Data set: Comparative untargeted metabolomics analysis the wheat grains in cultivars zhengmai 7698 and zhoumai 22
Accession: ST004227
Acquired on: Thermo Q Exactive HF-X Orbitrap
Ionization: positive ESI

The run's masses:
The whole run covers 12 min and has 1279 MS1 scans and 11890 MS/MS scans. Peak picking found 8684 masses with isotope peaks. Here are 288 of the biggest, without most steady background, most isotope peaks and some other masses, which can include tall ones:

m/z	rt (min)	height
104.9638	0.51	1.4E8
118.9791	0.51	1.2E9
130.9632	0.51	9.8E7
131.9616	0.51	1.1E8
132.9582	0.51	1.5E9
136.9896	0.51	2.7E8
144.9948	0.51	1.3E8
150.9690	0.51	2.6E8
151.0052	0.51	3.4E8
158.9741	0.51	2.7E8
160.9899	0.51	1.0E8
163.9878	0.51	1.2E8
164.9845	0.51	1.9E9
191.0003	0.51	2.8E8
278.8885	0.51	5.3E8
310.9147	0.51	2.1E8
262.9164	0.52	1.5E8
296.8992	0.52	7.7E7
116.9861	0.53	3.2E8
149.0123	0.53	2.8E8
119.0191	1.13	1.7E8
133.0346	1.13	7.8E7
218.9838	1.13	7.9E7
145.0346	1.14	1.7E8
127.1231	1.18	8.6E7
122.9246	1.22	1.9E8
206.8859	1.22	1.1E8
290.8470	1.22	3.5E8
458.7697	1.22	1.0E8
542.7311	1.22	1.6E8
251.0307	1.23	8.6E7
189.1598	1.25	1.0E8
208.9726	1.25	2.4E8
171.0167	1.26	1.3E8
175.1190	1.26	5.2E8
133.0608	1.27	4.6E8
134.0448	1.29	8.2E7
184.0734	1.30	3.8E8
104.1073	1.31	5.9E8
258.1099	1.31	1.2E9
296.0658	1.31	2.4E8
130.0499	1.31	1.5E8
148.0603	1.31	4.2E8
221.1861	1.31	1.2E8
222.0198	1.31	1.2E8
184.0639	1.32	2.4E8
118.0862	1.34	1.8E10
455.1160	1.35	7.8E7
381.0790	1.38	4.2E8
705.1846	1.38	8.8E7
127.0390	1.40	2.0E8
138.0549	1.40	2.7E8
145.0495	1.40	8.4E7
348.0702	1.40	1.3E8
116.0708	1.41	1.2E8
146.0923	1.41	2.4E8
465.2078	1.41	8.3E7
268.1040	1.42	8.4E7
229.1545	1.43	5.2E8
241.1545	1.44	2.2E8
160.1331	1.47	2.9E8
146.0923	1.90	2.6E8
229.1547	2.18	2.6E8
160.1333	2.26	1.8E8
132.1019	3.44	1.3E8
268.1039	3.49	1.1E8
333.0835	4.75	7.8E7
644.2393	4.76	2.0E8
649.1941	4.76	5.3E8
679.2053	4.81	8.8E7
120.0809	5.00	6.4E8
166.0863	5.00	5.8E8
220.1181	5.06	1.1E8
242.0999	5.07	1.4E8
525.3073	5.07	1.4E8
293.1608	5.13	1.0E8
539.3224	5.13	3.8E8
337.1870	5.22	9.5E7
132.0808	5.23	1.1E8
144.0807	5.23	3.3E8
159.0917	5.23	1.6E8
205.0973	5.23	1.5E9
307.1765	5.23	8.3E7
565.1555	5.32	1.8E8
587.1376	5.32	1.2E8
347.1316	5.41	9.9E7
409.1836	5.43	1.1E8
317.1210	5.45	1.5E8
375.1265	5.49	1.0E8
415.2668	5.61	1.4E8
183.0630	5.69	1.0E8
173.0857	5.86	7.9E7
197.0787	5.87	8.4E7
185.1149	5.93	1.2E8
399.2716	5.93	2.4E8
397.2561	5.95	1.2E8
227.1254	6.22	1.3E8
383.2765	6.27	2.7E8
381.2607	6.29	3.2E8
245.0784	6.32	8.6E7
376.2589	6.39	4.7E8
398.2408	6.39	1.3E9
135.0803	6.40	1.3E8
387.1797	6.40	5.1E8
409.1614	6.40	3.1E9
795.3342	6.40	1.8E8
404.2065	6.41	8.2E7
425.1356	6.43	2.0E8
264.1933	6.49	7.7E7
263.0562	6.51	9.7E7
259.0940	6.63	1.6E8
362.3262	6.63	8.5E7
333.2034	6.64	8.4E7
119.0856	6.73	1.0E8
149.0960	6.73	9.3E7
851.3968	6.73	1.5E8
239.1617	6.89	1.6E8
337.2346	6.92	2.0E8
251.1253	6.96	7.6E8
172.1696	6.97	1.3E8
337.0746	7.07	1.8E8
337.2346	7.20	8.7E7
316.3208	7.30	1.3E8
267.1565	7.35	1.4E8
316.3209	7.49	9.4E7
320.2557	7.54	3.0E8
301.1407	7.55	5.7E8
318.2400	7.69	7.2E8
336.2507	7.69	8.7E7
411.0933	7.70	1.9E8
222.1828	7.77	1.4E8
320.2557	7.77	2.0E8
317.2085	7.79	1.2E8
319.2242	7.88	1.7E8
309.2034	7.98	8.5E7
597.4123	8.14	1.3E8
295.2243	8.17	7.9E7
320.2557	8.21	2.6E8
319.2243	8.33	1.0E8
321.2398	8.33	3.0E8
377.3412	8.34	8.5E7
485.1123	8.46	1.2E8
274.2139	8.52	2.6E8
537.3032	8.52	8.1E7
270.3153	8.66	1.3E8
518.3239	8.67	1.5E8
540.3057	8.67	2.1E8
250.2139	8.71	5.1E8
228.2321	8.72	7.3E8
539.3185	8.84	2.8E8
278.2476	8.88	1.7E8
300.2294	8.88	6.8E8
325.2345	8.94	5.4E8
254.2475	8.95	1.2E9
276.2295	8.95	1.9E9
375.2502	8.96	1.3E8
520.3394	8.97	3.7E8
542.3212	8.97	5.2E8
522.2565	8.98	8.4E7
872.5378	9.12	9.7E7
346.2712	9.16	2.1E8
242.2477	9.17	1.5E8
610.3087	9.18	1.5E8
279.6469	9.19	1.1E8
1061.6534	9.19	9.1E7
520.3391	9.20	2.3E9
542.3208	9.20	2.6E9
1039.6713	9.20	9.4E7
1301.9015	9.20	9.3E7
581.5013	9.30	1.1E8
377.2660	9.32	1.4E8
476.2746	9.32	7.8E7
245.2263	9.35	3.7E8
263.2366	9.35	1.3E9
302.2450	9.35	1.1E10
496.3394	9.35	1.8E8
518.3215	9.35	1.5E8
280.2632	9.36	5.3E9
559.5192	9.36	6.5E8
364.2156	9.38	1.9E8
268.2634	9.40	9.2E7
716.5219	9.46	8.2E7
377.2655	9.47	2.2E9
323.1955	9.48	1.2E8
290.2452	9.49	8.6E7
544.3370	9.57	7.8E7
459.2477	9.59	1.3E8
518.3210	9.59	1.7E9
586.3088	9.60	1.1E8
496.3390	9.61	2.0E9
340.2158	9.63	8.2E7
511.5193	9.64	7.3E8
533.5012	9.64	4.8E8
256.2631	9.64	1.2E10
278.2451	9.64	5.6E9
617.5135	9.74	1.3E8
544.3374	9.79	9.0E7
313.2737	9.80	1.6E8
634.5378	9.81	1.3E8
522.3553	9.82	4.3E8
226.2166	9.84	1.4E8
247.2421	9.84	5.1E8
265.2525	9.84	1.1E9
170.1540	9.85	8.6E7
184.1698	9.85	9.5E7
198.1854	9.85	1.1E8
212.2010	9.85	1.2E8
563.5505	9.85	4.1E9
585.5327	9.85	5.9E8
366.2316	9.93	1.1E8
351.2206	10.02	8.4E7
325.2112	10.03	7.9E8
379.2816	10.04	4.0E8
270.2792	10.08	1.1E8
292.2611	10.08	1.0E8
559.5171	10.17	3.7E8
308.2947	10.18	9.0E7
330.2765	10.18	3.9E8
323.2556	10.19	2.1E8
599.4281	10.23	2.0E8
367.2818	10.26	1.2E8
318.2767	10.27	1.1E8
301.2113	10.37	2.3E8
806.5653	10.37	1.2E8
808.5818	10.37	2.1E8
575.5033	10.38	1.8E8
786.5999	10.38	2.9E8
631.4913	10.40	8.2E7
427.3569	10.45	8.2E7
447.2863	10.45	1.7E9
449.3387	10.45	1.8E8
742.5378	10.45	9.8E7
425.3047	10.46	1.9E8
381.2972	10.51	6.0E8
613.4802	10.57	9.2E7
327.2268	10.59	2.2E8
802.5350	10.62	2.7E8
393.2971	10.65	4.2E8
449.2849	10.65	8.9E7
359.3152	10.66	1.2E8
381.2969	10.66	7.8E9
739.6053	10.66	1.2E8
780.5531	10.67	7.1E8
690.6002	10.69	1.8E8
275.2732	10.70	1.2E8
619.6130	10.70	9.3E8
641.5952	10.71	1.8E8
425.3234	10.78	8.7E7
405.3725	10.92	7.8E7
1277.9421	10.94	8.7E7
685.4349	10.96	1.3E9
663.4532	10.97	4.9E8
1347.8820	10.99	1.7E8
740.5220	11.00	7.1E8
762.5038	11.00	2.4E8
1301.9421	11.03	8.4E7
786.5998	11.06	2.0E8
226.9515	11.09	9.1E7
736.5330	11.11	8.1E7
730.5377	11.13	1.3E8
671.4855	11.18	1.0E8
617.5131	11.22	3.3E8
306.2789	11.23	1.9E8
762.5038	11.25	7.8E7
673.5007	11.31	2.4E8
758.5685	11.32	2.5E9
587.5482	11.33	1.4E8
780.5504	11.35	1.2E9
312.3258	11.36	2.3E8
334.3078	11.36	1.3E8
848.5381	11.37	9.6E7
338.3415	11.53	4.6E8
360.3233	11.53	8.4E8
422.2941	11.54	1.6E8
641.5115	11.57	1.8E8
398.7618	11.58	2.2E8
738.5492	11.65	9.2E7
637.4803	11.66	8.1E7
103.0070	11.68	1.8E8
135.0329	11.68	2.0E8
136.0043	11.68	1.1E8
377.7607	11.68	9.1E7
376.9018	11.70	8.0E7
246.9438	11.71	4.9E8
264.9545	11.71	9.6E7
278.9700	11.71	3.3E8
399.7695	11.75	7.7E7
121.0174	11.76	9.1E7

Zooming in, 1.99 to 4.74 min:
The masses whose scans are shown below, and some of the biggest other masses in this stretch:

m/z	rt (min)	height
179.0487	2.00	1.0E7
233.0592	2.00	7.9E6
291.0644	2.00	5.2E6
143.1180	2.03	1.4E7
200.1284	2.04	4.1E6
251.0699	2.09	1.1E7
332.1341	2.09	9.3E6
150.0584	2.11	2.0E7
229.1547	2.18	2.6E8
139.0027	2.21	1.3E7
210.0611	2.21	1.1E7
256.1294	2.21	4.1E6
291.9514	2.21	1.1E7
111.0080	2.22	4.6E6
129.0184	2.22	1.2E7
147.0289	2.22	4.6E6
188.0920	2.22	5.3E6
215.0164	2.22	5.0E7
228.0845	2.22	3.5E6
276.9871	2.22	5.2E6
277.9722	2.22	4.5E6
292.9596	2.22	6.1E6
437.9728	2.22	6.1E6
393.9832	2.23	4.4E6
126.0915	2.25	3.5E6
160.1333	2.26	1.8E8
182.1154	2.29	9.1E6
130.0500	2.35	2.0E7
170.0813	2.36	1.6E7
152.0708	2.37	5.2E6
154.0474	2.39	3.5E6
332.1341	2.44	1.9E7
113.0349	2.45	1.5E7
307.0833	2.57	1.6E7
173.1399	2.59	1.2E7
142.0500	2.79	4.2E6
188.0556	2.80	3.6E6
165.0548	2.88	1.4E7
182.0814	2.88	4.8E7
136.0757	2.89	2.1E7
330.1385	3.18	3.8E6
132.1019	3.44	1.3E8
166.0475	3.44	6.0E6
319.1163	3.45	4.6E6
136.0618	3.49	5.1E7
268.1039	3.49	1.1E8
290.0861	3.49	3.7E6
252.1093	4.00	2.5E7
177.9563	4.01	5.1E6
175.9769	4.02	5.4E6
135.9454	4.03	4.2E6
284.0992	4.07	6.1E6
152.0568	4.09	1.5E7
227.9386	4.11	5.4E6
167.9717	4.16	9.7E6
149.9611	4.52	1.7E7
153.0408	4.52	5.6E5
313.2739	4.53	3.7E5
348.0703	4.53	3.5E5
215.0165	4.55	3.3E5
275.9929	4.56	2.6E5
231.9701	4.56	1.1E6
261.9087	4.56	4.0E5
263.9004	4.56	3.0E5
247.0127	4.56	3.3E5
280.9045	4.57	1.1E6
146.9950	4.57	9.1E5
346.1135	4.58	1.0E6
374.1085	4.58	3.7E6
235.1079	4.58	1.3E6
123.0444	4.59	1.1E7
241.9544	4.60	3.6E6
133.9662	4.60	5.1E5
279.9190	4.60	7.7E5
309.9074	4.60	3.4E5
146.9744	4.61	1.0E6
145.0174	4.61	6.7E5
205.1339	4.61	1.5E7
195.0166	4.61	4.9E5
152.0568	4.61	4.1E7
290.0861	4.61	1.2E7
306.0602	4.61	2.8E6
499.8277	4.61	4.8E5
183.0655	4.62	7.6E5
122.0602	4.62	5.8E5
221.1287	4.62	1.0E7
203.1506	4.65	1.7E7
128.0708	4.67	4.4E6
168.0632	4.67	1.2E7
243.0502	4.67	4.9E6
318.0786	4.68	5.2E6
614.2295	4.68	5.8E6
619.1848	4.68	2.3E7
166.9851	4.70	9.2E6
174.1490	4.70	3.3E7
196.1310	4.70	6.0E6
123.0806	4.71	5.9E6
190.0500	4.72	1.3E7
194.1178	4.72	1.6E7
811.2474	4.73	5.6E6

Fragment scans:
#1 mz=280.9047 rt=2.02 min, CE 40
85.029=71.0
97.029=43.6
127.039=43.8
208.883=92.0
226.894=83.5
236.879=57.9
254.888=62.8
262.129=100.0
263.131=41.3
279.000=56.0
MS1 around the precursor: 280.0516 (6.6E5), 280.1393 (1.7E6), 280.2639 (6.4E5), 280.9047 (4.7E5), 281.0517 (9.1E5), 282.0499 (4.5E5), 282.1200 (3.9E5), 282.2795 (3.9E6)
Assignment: Not annotated. The spectrum may be mixed.

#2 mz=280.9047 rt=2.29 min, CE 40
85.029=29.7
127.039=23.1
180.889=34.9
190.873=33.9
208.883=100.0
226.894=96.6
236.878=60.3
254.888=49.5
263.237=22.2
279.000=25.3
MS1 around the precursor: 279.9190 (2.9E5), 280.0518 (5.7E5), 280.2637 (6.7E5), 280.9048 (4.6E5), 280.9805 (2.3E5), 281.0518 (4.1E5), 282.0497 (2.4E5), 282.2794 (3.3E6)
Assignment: Likely inorganic or metal-containing ion. Estimated probability 0.80. The spectrum may be mixed.

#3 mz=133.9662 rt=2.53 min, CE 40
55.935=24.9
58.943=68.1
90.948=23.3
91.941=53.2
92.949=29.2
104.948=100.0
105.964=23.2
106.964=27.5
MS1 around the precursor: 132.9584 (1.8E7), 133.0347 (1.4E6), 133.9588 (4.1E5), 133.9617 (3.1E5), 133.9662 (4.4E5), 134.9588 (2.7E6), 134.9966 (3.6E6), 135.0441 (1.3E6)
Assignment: Likely inorganic or metal-containing ion. Estimated probability 0.65. The spectrum may be mixed.

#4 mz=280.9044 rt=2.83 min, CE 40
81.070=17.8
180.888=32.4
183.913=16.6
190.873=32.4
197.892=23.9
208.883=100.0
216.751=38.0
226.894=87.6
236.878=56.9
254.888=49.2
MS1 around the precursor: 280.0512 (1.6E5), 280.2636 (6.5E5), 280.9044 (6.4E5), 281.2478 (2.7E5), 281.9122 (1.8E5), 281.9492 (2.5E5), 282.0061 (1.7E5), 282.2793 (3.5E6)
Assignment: Likely inorganic or metal-containing ion. Estimated probability 0.80. The spectrum may be mixed.

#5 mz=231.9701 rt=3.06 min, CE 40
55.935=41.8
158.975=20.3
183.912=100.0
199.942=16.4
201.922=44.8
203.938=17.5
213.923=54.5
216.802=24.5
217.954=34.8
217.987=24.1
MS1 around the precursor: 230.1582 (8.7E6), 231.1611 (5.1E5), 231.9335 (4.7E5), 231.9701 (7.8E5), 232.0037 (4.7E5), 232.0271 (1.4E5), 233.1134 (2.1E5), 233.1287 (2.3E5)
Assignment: Likely inorganic or metal-containing ion. Estimated probability 0.80. The spectrum may be mixed.

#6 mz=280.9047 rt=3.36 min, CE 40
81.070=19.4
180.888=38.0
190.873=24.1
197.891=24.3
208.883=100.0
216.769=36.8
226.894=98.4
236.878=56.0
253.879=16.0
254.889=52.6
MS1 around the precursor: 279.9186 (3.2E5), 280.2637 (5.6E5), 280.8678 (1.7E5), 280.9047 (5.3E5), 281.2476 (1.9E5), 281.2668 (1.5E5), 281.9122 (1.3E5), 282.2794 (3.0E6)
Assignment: Likely inorganic or metal-containing ion. Estimated probability 0.80. The spectrum may be mixed.

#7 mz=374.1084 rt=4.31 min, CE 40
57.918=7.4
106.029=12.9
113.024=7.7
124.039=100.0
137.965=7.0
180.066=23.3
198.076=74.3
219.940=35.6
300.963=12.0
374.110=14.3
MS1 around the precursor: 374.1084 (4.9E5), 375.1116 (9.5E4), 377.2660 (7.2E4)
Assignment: Likely formula C15H19NO10 ([M+H]+, ion C15H20NO10+). Estimated probability 0.93.
Peak assignments:
  374.110 precursor
  198.076 C9H12NO4+
  180.066 C9H10NO3+
  124.039 C6H6NO2+
  113.024 C5H5O3+
  106.029 C6H4NO+
Possible structures for C15H19NO10 [M+H]+ (probability):
  O=C(OCC(O)COC1OC(C(=O)O)C(O)C(O)C1O)c1cccnc1 (in silico), p=0.15
  O=C(OCC(CO)OC1OC(C(=O)O)C(O)C(O)C1O)c1cccnc1 (in silico), p=0.06
  other, p=0.79

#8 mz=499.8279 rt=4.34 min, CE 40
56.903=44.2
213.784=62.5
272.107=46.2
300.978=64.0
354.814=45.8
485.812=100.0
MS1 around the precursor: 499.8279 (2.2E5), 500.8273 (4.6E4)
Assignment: Likely inorganic or metal-containing ion. Estimated probability 0.65.

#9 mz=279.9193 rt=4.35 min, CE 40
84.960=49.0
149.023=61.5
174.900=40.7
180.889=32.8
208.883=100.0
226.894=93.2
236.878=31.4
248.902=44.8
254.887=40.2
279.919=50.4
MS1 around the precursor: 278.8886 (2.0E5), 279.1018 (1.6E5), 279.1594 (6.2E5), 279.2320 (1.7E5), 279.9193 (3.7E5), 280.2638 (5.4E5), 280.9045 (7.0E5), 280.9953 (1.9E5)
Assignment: No confident match or formula. The spectrum may be mixed.

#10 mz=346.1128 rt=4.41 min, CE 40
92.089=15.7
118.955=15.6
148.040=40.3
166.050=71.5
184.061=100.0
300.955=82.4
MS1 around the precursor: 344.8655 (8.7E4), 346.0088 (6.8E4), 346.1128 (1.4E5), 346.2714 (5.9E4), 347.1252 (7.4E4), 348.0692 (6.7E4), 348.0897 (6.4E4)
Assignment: Likely formula C14H19NO9 ([M+H]+, ion C14H20NO9+). Estimated probability 0.94.
Peak assignments:
  184.061 C8H10NO4+
  166.050 C8H8NO3+
  148.040 C8H6NO2+

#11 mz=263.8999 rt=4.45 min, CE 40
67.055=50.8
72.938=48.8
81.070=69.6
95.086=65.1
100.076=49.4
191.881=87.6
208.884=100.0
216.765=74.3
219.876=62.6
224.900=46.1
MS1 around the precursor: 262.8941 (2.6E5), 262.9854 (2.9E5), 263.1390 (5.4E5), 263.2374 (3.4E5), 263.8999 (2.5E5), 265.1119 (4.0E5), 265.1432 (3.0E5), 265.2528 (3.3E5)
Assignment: Likely inorganic or metal-containing ion. Estimated probability 0.65. The spectrum may be mixed.

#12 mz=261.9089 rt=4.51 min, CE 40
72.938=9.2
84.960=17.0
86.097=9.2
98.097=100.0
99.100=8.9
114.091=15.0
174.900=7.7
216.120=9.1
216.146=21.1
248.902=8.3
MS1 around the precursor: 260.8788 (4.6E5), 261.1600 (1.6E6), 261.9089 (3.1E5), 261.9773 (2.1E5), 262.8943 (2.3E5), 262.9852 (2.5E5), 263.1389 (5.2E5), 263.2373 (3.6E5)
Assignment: Unassigned. The spectrum may be mixed.

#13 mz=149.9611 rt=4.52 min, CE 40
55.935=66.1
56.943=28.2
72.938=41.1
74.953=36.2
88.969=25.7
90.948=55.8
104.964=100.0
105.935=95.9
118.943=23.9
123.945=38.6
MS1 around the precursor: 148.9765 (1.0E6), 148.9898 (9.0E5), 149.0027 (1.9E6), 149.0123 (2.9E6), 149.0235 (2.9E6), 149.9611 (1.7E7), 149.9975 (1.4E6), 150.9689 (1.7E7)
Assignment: Likely inorganic or metal-containing ion. Estimated probability 0.80.

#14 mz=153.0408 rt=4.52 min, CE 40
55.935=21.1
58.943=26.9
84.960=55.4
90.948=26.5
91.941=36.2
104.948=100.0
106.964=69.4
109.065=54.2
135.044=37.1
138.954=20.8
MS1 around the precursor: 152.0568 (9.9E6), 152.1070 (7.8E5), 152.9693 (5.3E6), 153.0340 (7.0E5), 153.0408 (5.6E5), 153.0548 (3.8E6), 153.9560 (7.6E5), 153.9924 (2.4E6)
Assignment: Unknown. The spectrum may be mixed.

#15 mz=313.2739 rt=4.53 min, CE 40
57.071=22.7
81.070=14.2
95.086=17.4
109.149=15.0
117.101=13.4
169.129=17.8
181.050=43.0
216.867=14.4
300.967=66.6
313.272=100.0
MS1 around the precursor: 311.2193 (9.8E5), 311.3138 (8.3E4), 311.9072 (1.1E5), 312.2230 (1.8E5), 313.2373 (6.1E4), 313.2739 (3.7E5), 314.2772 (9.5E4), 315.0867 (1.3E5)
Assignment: By mass alone: 95.086 C7H11+, 81.070 C6H9+, 57.071 C4H9+.

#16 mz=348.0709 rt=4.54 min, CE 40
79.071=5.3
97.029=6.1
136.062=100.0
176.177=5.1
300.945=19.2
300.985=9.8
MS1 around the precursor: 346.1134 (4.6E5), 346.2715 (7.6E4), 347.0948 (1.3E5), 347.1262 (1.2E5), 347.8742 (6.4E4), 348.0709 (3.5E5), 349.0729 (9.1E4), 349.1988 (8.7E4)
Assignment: [M+H]+ of C10H14N5O7P; best candidate, uncertain: adenosine 5'-monophosphate, Nc1ncnc2c1ncn2C1OC(COP(=O)(O)O)C(O)C1O. Estimated probability 0.61.
Peak assignments:
  136.062 C5H6N5+
  97.029 C5H5O2+
Possible structures for C10H14N5O7P [M+H]+ (probability):
  adenosine 5'-monophosphate, Nc1ncnc2c1ncn2C1OC(COP(=O)(O)O)C(O)C1O, p=0.61
  other, p=0.39

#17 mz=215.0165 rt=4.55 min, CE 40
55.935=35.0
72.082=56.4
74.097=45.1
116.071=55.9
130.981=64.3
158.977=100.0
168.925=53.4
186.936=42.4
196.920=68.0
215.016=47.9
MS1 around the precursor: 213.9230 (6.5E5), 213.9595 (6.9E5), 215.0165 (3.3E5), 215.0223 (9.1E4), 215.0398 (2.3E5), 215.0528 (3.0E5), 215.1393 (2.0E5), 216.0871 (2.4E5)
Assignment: Likely inorganic or metal-containing ion. Estimated probability 0.80. The spectrum may be mixed.

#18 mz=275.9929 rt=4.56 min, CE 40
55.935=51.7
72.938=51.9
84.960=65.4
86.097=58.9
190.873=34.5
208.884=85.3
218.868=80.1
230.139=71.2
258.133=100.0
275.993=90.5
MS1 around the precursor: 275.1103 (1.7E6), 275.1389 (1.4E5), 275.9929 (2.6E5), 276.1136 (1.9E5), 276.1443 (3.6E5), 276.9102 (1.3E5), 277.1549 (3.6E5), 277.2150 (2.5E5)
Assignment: Unknown. The spectrum may be mixed.

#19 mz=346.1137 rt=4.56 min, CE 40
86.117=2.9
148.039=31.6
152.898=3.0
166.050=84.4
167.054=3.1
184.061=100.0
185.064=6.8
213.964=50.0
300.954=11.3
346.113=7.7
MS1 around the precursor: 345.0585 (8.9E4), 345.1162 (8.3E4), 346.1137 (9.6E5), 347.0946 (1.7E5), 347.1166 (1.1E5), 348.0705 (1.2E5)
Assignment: Likely formula C14H19NO9 ([M+H]+, ion C14H20NO9+). Estimated probability 0.96.
Peak assignments:
  346.113 precursor
  184.061 C8H10NO4+
  166.050 C8H8NO3+
  148.039 C8H6NO2+

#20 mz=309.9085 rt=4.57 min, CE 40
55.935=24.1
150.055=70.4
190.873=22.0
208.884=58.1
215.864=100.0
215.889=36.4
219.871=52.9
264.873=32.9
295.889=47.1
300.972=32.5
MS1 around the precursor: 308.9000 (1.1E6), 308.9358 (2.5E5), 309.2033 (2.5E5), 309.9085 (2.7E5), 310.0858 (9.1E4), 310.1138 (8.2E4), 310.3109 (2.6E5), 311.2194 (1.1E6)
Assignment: Likely inorganic or metal-containing ion. Estimated probability 0.65. The spectrum may be mixed.

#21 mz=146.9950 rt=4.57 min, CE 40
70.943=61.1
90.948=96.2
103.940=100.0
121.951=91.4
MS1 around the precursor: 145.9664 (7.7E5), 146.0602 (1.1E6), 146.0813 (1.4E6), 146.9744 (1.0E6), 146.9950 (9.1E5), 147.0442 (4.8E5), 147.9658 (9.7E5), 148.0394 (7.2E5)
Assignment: Likely inorganic or metal-containing ion. Estimated probability 0.65. The spectrum may be mixed.

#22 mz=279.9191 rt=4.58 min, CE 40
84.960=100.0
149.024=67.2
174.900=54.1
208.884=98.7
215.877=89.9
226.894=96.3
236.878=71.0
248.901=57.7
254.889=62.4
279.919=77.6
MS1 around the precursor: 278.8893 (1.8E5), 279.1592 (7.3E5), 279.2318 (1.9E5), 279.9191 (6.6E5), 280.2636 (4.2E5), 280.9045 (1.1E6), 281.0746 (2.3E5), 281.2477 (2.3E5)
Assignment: No annotation. The spectrum may be mixed.

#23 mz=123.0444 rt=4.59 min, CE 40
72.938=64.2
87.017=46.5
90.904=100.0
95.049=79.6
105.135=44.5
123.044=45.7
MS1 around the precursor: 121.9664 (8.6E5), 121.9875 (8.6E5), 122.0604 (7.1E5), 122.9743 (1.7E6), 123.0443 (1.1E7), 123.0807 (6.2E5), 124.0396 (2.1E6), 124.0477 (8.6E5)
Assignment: Best ion formula, uncertain: C7H7O2+. Some main peaks are unassigned, so the spectrum may be mixed.

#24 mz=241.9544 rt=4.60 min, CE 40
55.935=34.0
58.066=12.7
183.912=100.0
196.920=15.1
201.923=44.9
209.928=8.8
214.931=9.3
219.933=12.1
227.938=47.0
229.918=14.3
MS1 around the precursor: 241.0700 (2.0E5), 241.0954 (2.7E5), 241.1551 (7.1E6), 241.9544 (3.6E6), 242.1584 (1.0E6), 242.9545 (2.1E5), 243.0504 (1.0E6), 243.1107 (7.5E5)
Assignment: Likely inorganic or metal-containing ion. Estimated probability 0.80.

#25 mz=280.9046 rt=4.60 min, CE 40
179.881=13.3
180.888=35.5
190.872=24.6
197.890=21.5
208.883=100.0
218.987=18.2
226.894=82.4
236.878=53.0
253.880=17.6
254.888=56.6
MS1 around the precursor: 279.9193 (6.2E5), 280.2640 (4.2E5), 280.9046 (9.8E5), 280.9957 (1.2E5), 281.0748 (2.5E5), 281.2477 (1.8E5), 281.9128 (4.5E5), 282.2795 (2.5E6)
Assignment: Likely inorganic or metal-containing ion. Estimated probability 0.80. The spectrum may be mixed.

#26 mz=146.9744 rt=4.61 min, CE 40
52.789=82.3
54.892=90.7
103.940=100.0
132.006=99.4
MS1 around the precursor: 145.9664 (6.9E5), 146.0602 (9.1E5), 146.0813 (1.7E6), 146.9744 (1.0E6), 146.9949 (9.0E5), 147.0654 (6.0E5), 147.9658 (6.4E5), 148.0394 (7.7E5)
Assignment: Likely inorganic or metal-containing ion. A better scan would help confirm this. Estimated probability 0.78. The spectrum may be mixed.

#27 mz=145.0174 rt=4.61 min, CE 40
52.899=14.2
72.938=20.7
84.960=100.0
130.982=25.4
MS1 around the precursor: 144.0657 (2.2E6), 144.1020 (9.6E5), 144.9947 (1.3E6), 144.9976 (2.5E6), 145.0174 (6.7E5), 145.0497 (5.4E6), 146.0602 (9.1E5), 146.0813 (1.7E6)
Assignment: Likely inorganic or metal-containing ion. Estimated probability 0.80. The spectrum may be mixed.

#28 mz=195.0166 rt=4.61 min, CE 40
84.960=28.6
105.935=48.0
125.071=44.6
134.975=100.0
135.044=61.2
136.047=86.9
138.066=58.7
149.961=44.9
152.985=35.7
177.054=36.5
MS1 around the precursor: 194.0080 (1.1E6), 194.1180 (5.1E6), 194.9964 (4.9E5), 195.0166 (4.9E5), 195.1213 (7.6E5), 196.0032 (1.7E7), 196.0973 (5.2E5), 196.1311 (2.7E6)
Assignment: Unknown. The spectrum may be mixed.

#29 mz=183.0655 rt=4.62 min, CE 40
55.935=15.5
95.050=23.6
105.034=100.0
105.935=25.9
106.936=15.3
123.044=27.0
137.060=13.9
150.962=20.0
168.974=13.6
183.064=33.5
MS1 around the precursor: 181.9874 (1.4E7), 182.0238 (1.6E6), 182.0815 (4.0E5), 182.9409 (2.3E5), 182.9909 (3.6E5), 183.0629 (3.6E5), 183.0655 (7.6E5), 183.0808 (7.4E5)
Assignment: Best ion formula, uncertain: C9H11O4+. Estimated probability 0.83. The spectrum may be mixed.
Peak assignments:
  183.064 precursor
  137.060 C8H9O2+
  123.044 C7H7O2+
  105.034 C7H5O+
  95.050 C6H7O+

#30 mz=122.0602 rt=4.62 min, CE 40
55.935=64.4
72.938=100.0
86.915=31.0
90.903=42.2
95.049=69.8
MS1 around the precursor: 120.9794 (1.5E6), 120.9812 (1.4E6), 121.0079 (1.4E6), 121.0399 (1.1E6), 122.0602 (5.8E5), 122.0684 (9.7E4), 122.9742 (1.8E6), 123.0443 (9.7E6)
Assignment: Best ion formula, uncertain: C7H8NO+. Some main peaks are unassigned, so the spectrum may be mixed. The spectrum may be mixed.

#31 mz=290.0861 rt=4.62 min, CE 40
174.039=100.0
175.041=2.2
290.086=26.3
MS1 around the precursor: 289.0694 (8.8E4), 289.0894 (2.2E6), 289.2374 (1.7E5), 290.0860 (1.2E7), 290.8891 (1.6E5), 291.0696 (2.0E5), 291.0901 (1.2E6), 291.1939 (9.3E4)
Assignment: Best ion formula, uncertain: C10H13N5NaO4+. Estimated probability 0.54.
Peak assignments:
  290.086 precursor
  174.039 C5H5N5NaO+
Possible structures for C10H13N5O4 [M+Na]+ (probability):
  2'-Deoxyguanosine, N=c1nc(O)c2ncn(C3CC(O)C(CO)O3)c2[nH]1, p=0.41
  other, p=0.59

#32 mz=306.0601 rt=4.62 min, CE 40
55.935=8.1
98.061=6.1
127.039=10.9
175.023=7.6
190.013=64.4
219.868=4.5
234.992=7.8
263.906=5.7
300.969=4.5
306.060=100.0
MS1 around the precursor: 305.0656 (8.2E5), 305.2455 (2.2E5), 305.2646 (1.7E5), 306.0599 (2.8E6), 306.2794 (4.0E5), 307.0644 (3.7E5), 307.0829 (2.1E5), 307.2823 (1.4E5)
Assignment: [M+K]+ of C10H13N5O4; probably Adenosine, Nc1ncnc2c1ncn2C1OC(CO)C(O)C1O or a near isomer. This ion alone may not settle the call. Estimated probability 0.75.
Peak assignments:
  306.060 precursor
  190.013 C5H5KN5O+
  98.061 C5H8NO+

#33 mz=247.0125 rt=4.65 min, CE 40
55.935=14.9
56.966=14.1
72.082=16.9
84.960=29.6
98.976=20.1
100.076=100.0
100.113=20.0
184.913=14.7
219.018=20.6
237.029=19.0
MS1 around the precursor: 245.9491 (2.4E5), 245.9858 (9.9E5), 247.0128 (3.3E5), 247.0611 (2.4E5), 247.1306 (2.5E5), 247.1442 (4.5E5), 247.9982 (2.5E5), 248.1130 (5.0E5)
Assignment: Not annotated. The spectrum may be mixed.

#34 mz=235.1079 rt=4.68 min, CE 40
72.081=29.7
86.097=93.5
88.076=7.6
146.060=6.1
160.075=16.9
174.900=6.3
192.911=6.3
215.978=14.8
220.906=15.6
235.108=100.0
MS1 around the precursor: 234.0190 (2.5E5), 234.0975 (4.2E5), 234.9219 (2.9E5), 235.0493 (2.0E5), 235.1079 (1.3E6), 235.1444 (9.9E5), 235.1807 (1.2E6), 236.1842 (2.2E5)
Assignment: Best ion formula, uncertain: C12H15N2O3+. The call may need more than this one scan. The spectrum may be mixed.

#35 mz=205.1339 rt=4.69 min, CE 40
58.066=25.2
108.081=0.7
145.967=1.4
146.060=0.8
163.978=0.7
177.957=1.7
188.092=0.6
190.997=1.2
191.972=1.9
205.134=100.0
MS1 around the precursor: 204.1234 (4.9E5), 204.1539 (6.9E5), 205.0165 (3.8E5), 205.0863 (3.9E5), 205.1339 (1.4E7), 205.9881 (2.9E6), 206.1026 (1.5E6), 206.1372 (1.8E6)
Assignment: Likely formula C12H16N2O ([M+H]+, ion C12H17N2O+). Estimated probability 0.93.
Peak assignments:
  205.134 precursor
  58.066 C3H8N+
Possible structures for C12H16N2O [M+H]+ (probability):
  N-Methylcytisine, CN1CC2CC(C1)c1cccc(=O)n1C2, p=0.49
  other, p=0.51

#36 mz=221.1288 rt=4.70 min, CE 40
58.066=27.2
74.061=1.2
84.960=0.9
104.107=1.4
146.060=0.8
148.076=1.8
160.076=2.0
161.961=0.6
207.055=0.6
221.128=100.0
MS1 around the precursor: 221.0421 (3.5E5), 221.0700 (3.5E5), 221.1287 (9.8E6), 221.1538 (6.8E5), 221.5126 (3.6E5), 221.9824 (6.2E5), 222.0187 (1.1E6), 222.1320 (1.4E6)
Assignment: The ion is C12H17N2O2+. Estimated probability 0.94.
Peak assignments:
  221.128 precursor
  160.076 C10H10NO+
  148.076 C9H10NO+
  74.061 C3H8NO+
  58.066 C3H8N+

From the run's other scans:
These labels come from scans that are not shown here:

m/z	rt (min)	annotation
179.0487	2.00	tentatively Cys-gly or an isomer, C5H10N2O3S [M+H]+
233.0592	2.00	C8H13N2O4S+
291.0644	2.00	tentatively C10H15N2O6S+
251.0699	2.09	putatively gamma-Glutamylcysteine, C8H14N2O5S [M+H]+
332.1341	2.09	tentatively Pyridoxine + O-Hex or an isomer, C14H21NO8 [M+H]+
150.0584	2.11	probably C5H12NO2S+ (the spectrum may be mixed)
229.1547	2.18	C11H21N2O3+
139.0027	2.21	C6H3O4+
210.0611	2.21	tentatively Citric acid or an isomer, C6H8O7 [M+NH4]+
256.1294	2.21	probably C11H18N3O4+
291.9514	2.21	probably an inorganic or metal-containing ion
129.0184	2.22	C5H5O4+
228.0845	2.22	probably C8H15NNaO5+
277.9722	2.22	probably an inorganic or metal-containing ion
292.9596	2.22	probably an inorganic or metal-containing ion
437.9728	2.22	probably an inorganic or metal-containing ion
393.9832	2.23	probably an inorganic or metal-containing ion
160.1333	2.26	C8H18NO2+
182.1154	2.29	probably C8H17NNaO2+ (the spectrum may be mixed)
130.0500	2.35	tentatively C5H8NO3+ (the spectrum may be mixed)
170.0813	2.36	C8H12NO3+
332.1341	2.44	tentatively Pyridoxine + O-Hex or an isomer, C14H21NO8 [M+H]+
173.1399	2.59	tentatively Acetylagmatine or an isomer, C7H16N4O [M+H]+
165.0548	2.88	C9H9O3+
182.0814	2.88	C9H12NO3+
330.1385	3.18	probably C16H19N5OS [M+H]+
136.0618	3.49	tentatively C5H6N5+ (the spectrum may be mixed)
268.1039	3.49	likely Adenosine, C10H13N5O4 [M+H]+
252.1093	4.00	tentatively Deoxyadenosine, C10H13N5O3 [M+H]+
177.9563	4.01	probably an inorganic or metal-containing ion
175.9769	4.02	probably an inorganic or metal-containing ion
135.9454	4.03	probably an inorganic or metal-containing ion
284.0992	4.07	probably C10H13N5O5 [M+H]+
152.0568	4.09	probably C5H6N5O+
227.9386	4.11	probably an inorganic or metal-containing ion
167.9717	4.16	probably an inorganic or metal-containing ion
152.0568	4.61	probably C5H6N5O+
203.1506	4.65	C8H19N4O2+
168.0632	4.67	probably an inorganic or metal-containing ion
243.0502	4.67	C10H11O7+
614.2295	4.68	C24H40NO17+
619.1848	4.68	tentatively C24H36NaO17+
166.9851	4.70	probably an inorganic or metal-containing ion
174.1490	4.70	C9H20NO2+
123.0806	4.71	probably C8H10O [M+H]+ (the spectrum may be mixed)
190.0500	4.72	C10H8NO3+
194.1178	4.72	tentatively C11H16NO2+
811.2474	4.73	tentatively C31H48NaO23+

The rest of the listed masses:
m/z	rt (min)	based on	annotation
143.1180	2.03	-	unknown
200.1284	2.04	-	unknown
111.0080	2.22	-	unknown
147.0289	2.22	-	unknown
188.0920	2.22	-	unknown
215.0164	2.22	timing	probably [M+Na]+ of the molecule that gives 210.0611 (tentatively Citric acid or an isomer)
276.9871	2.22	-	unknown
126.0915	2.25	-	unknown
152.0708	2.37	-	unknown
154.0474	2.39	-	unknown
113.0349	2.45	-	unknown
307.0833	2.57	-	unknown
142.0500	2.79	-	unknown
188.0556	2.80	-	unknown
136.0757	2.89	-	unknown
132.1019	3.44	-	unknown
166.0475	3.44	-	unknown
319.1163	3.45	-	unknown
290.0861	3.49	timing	probably [M+Na]+ of the molecule that gives 268.1039 (likely Adenosine)
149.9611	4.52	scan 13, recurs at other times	probably an inorganic or metal-containing ion (perhaps background, or a peak's tail)
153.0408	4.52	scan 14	unknown
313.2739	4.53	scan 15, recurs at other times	unknown (perhaps background, or a peak's tail)
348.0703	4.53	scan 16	tentatively adenosine 5'-monophosphate, C10H14N5O7P [M+H]+
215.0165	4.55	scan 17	probably an inorganic or metal-containing ion
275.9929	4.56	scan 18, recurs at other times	unknown (perhaps background, or a peak's tail)
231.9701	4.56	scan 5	probably an inorganic or metal-containing ion
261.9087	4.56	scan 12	unknown
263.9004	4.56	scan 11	probably an inorganic or metal-containing ion
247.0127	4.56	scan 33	unknown
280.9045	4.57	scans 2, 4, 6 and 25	probably an inorganic or metal-containing ion
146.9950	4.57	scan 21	probably an inorganic or metal-containing ion
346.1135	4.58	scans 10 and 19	probably C14H19NO9 [M+H]+
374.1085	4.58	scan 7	probably C15H19NO10 [M+H]+
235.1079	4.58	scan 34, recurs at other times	tentatively C12H15N2O3+ (the spectrum may be mixed) (perhaps background, or a peak's tail)
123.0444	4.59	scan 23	tentatively C7H7O2+ (the spectrum may be mixed)
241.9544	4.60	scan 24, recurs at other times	probably an inorganic or metal-containing ion (perhaps background, or a peak's tail)
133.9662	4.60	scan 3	probably an inorganic or metal-containing ion
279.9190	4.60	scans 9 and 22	unknown
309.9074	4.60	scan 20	probably an inorganic or metal-containing ion
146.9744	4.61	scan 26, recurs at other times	probably an inorganic or metal-containing ion (perhaps background, or a peak's tail)
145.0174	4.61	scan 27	probably an inorganic or metal-containing ion
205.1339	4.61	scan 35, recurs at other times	probably C12H16N2O [M+H]+ (perhaps background, or a peak's tail)
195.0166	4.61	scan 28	unknown
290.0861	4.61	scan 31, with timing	probably [M+Na]+ of the molecule that gives 306.0602 (likely Adenosine or an isomer)
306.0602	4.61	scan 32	likely Adenosine or an isomer, C10H13N5O4 [M+K]+
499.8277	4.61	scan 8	probably an inorganic or metal-containing ion
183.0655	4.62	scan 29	tentatively C9H11O4+ (the spectrum may be mixed)
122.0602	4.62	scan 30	tentatively C7H8NO+ (the spectrum may be mixed)
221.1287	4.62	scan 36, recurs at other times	C12H17N2O2+ (perhaps background, or a peak's tail)
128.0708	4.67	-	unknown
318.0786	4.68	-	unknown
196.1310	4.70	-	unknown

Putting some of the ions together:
- At 2.21 min, 2 masses probably come from one molecule, tentatively Citric acid or an isomer (C6H8O7): 210.0611 [M+NH4]+ and 215.0164 [M+Na]+.
- At 3.49 min, 2 masses probably come from one molecule, likely Adenosine (C10H13N5O4): 268.1039 [M+H]+ and 290.0861 [M+Na]+.
- At 4.61 min, 2 masses probably come from one molecule, likely Adenosine or an isomer (C10H13N5O4): 306.0602 [M+K]+ and 290.0861 [M+Na]+.